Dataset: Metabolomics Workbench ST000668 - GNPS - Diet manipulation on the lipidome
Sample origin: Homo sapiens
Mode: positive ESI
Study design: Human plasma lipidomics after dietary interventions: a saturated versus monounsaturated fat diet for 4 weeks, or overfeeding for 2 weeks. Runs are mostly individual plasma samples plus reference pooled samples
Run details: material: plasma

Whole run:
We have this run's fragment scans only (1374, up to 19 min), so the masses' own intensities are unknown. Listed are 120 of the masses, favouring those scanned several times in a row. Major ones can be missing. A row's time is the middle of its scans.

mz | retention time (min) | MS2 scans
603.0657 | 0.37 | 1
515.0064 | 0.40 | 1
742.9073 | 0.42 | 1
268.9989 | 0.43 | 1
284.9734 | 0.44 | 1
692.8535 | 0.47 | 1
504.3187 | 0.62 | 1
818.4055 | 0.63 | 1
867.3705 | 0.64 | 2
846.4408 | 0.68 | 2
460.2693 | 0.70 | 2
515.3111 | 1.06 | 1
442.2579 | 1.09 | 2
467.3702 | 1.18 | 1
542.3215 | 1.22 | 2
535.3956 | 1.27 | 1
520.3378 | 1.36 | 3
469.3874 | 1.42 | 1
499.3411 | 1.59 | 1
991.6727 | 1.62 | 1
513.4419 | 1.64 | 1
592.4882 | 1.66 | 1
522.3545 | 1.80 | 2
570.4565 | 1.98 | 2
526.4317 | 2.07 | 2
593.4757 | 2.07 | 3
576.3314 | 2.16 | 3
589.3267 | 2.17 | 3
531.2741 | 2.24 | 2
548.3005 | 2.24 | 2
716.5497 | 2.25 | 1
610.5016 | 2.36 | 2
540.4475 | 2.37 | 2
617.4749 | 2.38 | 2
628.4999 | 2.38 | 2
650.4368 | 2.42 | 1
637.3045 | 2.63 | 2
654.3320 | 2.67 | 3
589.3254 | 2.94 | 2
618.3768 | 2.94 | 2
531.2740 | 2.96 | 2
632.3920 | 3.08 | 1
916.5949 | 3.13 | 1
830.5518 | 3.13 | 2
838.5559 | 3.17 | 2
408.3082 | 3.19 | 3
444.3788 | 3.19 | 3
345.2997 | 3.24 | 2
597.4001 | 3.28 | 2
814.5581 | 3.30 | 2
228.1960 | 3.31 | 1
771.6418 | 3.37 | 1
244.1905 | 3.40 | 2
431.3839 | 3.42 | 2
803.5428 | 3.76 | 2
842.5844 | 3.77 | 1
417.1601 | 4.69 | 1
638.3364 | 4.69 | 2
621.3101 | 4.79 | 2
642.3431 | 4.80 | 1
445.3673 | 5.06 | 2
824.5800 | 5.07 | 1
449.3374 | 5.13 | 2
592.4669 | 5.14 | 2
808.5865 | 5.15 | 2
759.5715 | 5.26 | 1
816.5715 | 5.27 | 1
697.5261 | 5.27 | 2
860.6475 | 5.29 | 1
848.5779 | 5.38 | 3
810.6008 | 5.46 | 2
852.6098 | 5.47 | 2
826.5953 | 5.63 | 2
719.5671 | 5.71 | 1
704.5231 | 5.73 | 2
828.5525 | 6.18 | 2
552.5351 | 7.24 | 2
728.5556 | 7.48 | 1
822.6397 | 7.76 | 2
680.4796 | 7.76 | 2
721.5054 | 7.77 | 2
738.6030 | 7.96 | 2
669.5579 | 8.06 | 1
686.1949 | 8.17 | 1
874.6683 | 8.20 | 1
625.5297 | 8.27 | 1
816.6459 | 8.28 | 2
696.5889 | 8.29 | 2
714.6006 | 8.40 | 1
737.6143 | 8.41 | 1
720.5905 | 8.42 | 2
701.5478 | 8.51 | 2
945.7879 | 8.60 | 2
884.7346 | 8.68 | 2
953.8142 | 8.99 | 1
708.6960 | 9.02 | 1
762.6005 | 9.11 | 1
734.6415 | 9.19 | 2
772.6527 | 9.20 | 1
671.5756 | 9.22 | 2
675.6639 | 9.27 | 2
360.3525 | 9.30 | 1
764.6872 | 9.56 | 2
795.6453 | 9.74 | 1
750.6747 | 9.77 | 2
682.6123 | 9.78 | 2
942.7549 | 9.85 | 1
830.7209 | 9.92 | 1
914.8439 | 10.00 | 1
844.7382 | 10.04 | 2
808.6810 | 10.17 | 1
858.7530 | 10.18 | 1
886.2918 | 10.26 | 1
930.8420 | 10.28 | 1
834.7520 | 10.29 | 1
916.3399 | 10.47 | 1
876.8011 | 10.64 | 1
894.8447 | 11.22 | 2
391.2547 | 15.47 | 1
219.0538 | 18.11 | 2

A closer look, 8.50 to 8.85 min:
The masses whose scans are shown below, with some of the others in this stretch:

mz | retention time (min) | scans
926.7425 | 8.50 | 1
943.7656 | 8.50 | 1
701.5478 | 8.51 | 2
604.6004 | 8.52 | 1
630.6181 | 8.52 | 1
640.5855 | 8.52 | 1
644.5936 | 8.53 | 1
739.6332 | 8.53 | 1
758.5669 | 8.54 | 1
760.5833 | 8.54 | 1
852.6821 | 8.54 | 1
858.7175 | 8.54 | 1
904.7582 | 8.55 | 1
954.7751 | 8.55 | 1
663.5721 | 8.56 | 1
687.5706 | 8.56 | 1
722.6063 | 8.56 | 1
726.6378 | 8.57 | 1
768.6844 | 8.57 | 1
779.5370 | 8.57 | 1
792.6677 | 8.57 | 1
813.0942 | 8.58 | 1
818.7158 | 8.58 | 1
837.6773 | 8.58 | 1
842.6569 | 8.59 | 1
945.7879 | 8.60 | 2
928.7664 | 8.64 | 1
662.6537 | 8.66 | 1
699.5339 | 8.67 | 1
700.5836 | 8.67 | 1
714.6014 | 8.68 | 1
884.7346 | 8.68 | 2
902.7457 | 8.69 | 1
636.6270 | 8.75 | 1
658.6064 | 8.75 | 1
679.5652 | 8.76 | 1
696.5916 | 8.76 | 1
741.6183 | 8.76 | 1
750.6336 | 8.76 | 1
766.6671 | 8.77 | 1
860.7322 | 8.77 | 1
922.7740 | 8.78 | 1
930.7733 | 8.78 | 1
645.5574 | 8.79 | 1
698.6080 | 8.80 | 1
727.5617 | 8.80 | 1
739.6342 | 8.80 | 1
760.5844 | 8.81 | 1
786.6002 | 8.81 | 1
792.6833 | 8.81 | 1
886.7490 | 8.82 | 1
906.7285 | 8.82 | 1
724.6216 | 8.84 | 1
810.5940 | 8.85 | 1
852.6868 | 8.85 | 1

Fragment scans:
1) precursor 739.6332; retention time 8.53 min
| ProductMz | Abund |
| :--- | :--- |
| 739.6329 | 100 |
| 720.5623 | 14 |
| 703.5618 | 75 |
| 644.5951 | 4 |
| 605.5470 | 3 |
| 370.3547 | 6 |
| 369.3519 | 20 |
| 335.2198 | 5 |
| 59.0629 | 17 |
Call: Best ion formula, uncertain: C47H83N2O4+. Another ion of the same compound would help confirm this.

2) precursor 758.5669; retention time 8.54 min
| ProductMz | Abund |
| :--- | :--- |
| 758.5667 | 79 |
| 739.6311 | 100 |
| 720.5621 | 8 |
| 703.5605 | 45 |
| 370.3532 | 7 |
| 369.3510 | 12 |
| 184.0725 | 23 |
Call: Best ion formula, uncertain: C42H81NO8P+.

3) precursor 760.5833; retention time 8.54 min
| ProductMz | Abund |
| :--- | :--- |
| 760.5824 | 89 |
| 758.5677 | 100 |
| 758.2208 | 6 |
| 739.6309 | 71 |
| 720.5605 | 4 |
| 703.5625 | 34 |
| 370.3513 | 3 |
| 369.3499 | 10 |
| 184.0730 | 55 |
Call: Fragments are those of a phosphatidylcholine. Mass fits PC 34:1, C42H82NO8P, as [M+H]+.
Fragment ions: 184.0730: C5H15NO4P+; 369.3499: C27H45+; 703.5625: C40H80O7P+ loss of C2H3NO; 760.5824: precursor

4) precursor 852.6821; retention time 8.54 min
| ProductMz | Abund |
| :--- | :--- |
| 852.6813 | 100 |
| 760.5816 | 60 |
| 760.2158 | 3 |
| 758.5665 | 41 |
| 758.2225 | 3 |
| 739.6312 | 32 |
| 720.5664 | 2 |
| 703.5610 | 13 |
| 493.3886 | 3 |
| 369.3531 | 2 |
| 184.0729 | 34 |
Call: [M+H]+ of PC O-42:4, C50H94NO7P (rule-based lipid annotation). Only the total of carbons and double bonds is known.
Fragment ions: 184.0729: C5H15NO4P+; 703.5610: C40H80O7P+ loss of C10H15N; 852.6813: precursor

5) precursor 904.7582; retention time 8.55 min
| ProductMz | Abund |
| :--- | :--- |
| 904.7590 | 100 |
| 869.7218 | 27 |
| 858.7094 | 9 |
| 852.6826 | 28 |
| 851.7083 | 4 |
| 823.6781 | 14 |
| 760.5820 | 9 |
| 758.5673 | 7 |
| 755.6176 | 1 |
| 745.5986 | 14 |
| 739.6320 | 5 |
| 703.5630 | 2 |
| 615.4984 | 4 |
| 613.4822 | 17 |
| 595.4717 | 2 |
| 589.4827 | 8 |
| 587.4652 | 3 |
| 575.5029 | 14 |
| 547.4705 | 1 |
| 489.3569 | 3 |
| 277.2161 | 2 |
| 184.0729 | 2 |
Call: The ion is C55H102NO8+. Class: Glycerolipids. A better scan would help confirm this.
Fragment ions: 277.2161: C18H29O2+; 489.3569: C30H49O5+; 547.4705: C35H63O4+; 575.5029: C37H67O4+; 587.4652: C37H63O5+; 589.4827: C37H65O5+; 615.4984: C39H67O5+; 745.5986: C46H81O7+ loss of C9H21NO; 760.5820: C46H80O8+•; 823.6781: C53H91O6+; 851.7083: C55H95O6+ loss of 2 H2O + NH3; 869.7218: C55H97O7+ loss of H2O + NH3; 904.7590: precursor

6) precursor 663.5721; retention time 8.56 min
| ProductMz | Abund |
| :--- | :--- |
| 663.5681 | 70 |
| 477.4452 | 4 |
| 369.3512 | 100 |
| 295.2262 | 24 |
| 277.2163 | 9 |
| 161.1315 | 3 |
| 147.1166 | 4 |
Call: Likely formula C45H74O3 ([M+H]+, ion C45H75O3+). Class: Steroids and steroid derivatives.
Fragment ions: 277.2163: C18H29O2+; 295.2262: C18H31O3+; 369.3512: C27H45+; 663.5681: precursor
Structure candidates for C45H74O3 [M+H]+, most likely first: CCCCCc1oc(CCCCCCC(=O)OC2CCC3(C)C(=CCC4C3CCC3(C)C(C(C)CCCC(C)C)CCC43)C2)c(C)c1C: 14%; none of these: 86%

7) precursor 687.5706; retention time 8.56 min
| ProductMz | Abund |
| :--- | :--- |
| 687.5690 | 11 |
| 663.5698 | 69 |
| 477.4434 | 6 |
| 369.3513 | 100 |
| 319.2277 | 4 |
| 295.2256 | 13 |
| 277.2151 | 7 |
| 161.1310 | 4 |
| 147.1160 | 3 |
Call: Likely formula C47H74O3 ([M+H]+, ion C47H75O3+). Class: Steroids and steroid derivatives.
Fragment ions: 277.2151: C18H29O2+; 295.2256: C18H31O3+; 369.3513: C27H45+; 477.4434: C35H57+; 687.5690: precursor

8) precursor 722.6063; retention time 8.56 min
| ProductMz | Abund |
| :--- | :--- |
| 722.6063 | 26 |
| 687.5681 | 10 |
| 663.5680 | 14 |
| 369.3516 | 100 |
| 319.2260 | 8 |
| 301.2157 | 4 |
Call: [M+NH4]+ of CE 20:4;O2, C47H76O4.
Fragment ions: 319.2260: C20H31O3+; 369.3516: C27H45+; 663.5680: C45H75O3+ loss of C2H5NO; 687.5681: C47H75O3+ loss of H2O + NH3; 722.6063: precursor

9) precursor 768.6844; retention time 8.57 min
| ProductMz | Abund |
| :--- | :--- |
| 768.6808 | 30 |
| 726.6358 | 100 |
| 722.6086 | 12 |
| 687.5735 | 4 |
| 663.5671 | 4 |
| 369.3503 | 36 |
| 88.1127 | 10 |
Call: Neutral losses: C3H6 to 726.6358. By mass alone: 88.1127 C5H14N+.

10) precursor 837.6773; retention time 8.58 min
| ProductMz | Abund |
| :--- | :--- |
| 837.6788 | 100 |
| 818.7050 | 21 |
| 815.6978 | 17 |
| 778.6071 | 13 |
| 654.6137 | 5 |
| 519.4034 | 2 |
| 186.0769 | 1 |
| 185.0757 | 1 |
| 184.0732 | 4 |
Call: Best ion formula, uncertain: C47H95N2NaO6P+.

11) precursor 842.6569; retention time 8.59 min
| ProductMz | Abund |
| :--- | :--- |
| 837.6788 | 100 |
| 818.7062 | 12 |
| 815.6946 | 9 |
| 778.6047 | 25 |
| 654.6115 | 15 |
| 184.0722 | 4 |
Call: Best ion formula, uncertain: C48H93NO8P+. A better scan would help confirm this. Much of the strong signal is not assigned to this ion.

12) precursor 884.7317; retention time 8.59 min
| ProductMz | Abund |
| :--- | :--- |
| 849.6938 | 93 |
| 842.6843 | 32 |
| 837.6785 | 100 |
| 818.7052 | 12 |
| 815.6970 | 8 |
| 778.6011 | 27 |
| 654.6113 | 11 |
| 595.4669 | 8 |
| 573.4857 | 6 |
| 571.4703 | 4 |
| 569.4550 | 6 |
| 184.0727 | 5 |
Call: Neutral losses: H2O + NH3 to 849.6938, C3H6 to 842.6843.

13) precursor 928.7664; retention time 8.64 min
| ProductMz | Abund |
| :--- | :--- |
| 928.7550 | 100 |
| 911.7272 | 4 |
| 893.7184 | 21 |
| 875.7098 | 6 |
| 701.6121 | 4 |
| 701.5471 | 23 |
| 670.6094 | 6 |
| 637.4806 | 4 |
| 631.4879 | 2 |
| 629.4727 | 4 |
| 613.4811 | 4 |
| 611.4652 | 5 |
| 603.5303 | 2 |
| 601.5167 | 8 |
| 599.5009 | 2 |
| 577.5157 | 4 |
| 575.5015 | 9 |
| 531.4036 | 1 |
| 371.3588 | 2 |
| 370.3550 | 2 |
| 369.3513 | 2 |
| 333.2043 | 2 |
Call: Best ion formula, uncertain: C57H102NO8+.
Fragment ions: 333.2043: C20H29O4+; 369.3513: C27H45+; 531.4036: C33H55O5+; 575.5015: C37H67O4+; 577.5157: C37H69O4+; 599.5009: C39H67O4+; 601.5167: C39H69O4+; 603.5303: C39H71O4+; 611.4652: C39H63O5+; 613.4811: C39H65O5+; 629.4727: C39H65O6+; 701.6121: C45H81O5+; 875.7098: C57H95O6+ loss of 2 H2O + NH3; 893.7184: C57H97O7+ loss of H2O + NH3; 911.7272: C57H99O8+ loss of NH3; 928.7550: precursor

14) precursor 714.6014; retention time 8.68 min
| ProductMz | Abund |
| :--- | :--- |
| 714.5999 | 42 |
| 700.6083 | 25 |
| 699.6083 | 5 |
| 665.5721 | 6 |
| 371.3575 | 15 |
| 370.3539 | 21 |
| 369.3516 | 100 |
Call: Best ion formula, uncertain: C45H80NO5+.
Fragment ions: 369.3516: C27H45+; 714.5999: precursor

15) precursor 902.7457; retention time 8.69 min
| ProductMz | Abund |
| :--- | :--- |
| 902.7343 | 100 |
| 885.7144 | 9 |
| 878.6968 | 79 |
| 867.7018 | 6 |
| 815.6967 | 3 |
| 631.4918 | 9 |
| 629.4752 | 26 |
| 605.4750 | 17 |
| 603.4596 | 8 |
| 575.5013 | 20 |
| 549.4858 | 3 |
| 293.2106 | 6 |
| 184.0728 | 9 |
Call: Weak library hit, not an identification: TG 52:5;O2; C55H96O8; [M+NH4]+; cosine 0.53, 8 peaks. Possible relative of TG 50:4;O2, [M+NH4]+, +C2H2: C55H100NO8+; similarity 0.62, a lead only.

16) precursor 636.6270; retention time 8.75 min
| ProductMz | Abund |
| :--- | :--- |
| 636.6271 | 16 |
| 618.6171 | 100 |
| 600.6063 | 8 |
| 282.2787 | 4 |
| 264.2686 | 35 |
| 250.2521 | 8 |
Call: Cer 18:1;O2/23:0, C41H81NO3, [M+H]+; ceramide by its class-specific fragments.
Fragment ions: 250.2521: C17H32N+; 264.2686: C18H34N+; 282.2787: C18H36NO+; 600.6063: C41H78NO+ loss of 2 H2O; 618.6171: C41H80NO2+ loss of H2O; 636.6271: precursor

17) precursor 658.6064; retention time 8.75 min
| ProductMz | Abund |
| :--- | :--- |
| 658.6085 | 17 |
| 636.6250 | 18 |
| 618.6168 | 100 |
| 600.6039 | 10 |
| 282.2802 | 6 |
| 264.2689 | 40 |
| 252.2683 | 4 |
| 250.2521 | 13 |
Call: Comes out with scan 16, and together they fit one molecule, C41H81NO3, as [M+H]+ there and [M+Na]+ here. That would make the ion C41H81NNaO3+.
Fragment ions: 264.2689: C18H34N+; 282.2802: C18H36NO+; 658.6085: precursor

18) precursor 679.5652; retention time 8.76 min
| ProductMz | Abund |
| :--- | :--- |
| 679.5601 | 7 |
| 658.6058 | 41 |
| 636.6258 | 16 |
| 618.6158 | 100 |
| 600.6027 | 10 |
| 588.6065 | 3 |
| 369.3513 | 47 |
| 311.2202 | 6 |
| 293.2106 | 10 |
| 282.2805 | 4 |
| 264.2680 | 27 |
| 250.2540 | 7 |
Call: The ion is C45H75O4+. Another ion of the same compound would help confirm this. Much of the strong signal is not assigned to this ion.

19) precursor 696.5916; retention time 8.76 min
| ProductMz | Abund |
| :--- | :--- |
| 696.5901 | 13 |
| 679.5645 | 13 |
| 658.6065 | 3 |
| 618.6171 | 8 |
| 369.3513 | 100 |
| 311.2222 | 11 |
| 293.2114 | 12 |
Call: Likely formula C45H74O4 ([M+NH4]+, ion C45H78NO4+). Class: Steroids and steroid derivatives.
Fragment ions: 293.2114: C18H29O3+; 311.2222: C18H31O4+; 369.3513: C27H45+; 679.5645: C45H75O4+ loss of NH3; 696.5901: precursor

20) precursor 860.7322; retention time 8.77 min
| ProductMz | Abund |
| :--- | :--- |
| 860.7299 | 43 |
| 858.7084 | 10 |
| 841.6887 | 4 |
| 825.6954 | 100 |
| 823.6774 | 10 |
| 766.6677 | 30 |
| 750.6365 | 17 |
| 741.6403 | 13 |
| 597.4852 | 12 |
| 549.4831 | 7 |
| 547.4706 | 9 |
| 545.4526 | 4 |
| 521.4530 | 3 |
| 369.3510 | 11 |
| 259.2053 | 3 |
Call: The ion is C53H98NO7+. Class: Glycerolipids.
Fragment ions: 369.3510: C27H45+; 547.4706: C35H63O4+; 741.6403: C48H85O5+ loss of C5H13NO2; 750.6365: C46H86O7+•; 766.6677: C50H88NO4+; 825.6954: C53H93O6+ loss of H2O + NH3; 860.7299: precursor

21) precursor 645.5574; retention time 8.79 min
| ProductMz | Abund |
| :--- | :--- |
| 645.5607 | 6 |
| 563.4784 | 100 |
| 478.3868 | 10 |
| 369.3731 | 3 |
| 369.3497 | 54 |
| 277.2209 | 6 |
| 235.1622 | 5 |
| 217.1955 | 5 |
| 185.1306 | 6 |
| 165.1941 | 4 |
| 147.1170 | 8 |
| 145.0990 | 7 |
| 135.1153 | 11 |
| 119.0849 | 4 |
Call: Probably CE 18:4, C45H72O2, as [M+H]+.
Fragment ions: 147.1170: C11H15+; 217.1955: C16H25+; 369.3497: C27H45+; 563.4784: C39H63O2+ loss of C6H10; 645.5607: precursor

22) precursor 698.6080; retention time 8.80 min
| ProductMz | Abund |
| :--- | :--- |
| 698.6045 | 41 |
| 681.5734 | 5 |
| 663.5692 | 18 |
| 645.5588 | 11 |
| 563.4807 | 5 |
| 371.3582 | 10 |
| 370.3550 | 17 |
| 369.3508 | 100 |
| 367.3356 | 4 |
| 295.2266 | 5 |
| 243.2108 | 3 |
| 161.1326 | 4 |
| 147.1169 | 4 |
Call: Likely formula C45H76O4 ([M+NH4]+, ion C45H80NO4+). Class: Steroids and steroid derivatives.
Fragment ions: 161.1326: C12H17+; 295.2266: C18H31O3+; 367.3356: C27H43+; 369.3508: C27H45+; 645.5588: C45H73O2+ loss of 2 H2O + NH3; 663.5692: C45H75O3+ loss of H2O + NH3; 698.6045: precursor

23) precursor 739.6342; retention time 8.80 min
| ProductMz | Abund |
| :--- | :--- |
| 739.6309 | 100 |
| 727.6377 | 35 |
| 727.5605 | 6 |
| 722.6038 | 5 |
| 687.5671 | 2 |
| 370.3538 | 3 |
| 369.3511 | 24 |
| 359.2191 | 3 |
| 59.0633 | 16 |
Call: Best ion formula, uncertain: C47H83N2O4+. Another ion of the same compound would help confirm this.
Fragment ions: 359.2191: C22H31O4+; 369.3511: C27H45+; 722.6038: C47H80NO4+ loss of NH3; 739.6309: precursor

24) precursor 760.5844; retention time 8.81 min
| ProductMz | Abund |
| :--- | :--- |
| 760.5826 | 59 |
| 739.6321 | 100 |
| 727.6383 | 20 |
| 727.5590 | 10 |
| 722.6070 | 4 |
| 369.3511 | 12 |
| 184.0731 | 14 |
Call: Best ion formula, uncertain: C42H83NO8P+. Much of the strong signal is not assigned to this ion.

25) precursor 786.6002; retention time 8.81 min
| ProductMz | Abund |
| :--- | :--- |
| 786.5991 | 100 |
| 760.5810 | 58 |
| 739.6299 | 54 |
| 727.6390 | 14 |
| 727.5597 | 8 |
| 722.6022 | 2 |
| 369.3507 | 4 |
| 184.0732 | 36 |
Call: Level 3: PC 36:2 | C44H84NO8P | [M+H]+.
Fragment ions: 184.0732: C5H15NO4P+; 369.3507: C27H45+; 727.5597: C42H80O7P+ loss of C2H5NO; 760.5810: C42H83NO8P+ loss of C2H2; 786.5991: precursor

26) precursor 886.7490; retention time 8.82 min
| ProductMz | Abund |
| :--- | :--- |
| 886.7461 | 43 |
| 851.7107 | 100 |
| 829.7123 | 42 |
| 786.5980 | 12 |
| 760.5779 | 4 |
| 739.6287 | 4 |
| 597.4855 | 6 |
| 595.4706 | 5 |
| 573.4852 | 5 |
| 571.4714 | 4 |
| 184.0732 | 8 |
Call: The ion is C55H100NO7+. Class: Glycerolipids.
Fragment ions: 573.4852: C37H65O4+; 597.4855: C39H65O4+; 829.7123: C52H95NO6+•; 851.7107: C55H95O6+ loss of H2O + NH3; 886.7461: precursor

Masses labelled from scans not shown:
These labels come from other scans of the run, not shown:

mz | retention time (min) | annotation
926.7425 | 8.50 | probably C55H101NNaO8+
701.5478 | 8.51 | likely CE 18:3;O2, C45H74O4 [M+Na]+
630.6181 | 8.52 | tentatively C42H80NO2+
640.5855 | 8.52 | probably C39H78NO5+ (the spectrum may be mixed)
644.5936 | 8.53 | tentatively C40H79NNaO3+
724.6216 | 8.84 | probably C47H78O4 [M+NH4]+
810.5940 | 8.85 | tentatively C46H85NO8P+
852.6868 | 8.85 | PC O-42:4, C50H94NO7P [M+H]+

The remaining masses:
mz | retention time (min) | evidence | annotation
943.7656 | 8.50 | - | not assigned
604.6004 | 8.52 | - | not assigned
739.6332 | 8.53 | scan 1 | tentatively C47H83N2O4+
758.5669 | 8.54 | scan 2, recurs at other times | tentatively C42H81NO8P+ (perhaps background, or a peak's tail)
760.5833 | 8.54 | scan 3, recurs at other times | PC 34:1, C42H82NO8P [M+H]+ (perhaps background, or a peak's tail)
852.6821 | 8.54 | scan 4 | PC O-42:4, C50H94NO7P [M+H]+
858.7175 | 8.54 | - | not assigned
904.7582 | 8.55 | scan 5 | probably C55H102NO8+
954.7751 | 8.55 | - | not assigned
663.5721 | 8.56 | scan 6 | probably C45H74O3 [M+H]+
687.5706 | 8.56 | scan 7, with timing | probably [M+H-H2O]+ of the molecule that gives 722.6063 (CE 20:4;O2)
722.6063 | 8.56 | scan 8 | CE 20:4;O2, C47H76O4 [M+NH4]+
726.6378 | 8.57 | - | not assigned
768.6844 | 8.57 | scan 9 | not assigned
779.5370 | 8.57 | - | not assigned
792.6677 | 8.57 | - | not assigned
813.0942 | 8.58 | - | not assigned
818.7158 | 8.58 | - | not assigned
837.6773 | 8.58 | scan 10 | tentatively C47H95N2NaO6P+
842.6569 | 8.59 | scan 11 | tentatively C48H93NO8P+ (the spectrum may be mixed)
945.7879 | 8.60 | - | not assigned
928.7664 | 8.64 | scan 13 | tentatively C57H102NO8+
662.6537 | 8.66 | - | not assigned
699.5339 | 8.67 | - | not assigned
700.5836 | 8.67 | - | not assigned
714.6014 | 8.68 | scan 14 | tentatively C45H80NO5+
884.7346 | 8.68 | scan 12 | not assigned
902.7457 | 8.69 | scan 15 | not assigned
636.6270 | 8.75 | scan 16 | Cer 18:1;O2/23:0, C41H81NO3 [M+H]+
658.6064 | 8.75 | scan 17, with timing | probably [M+Na]+ of the molecule that gives 636.6270 (Cer 18:1;O2/23:0)
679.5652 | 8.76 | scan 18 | probably C45H75O4+ (the spectrum may be mixed)
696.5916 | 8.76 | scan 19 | probably C45H74O4 [M+NH4]+
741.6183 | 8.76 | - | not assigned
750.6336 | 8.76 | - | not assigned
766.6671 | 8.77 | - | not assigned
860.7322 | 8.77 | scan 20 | C53H98NO7+
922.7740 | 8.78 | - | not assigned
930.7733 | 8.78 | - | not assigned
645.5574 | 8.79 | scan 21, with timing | likely CE 18:4, C45H72O2 [M+H]+, though it may just be [M+H-2H2O]+ of the molecule that gives 698.6080 (C45H76O4)
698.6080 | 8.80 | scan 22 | probably C45H76O4 [M+NH4]+
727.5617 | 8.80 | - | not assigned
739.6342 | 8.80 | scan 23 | tentatively C47H83N2O4+
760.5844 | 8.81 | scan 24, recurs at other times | tentatively C42H83NO8P+ (the spectrum may be mixed) (perhaps background, or a peak's tail)
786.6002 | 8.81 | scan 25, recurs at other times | PC 36:2, C44H84NO8P [M+H]+ (perhaps background, or a peak's tail)
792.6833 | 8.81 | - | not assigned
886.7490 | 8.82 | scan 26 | C55H100NO7+
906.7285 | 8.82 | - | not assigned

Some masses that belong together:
- At 8.56 min, 2 masses probably come from one molecule, CE 20:4;O2 (C47H76O4): 722.6063 [M+NH4]+ and 687.5706 [M+H-H2O]+.
- At 8.75 min, 2 masses probably come from one molecule, Cer 18:1;O2/23:0 (C41H81NO3): 636.6270 [M+H]+ and 658.6064 [M+Na]+.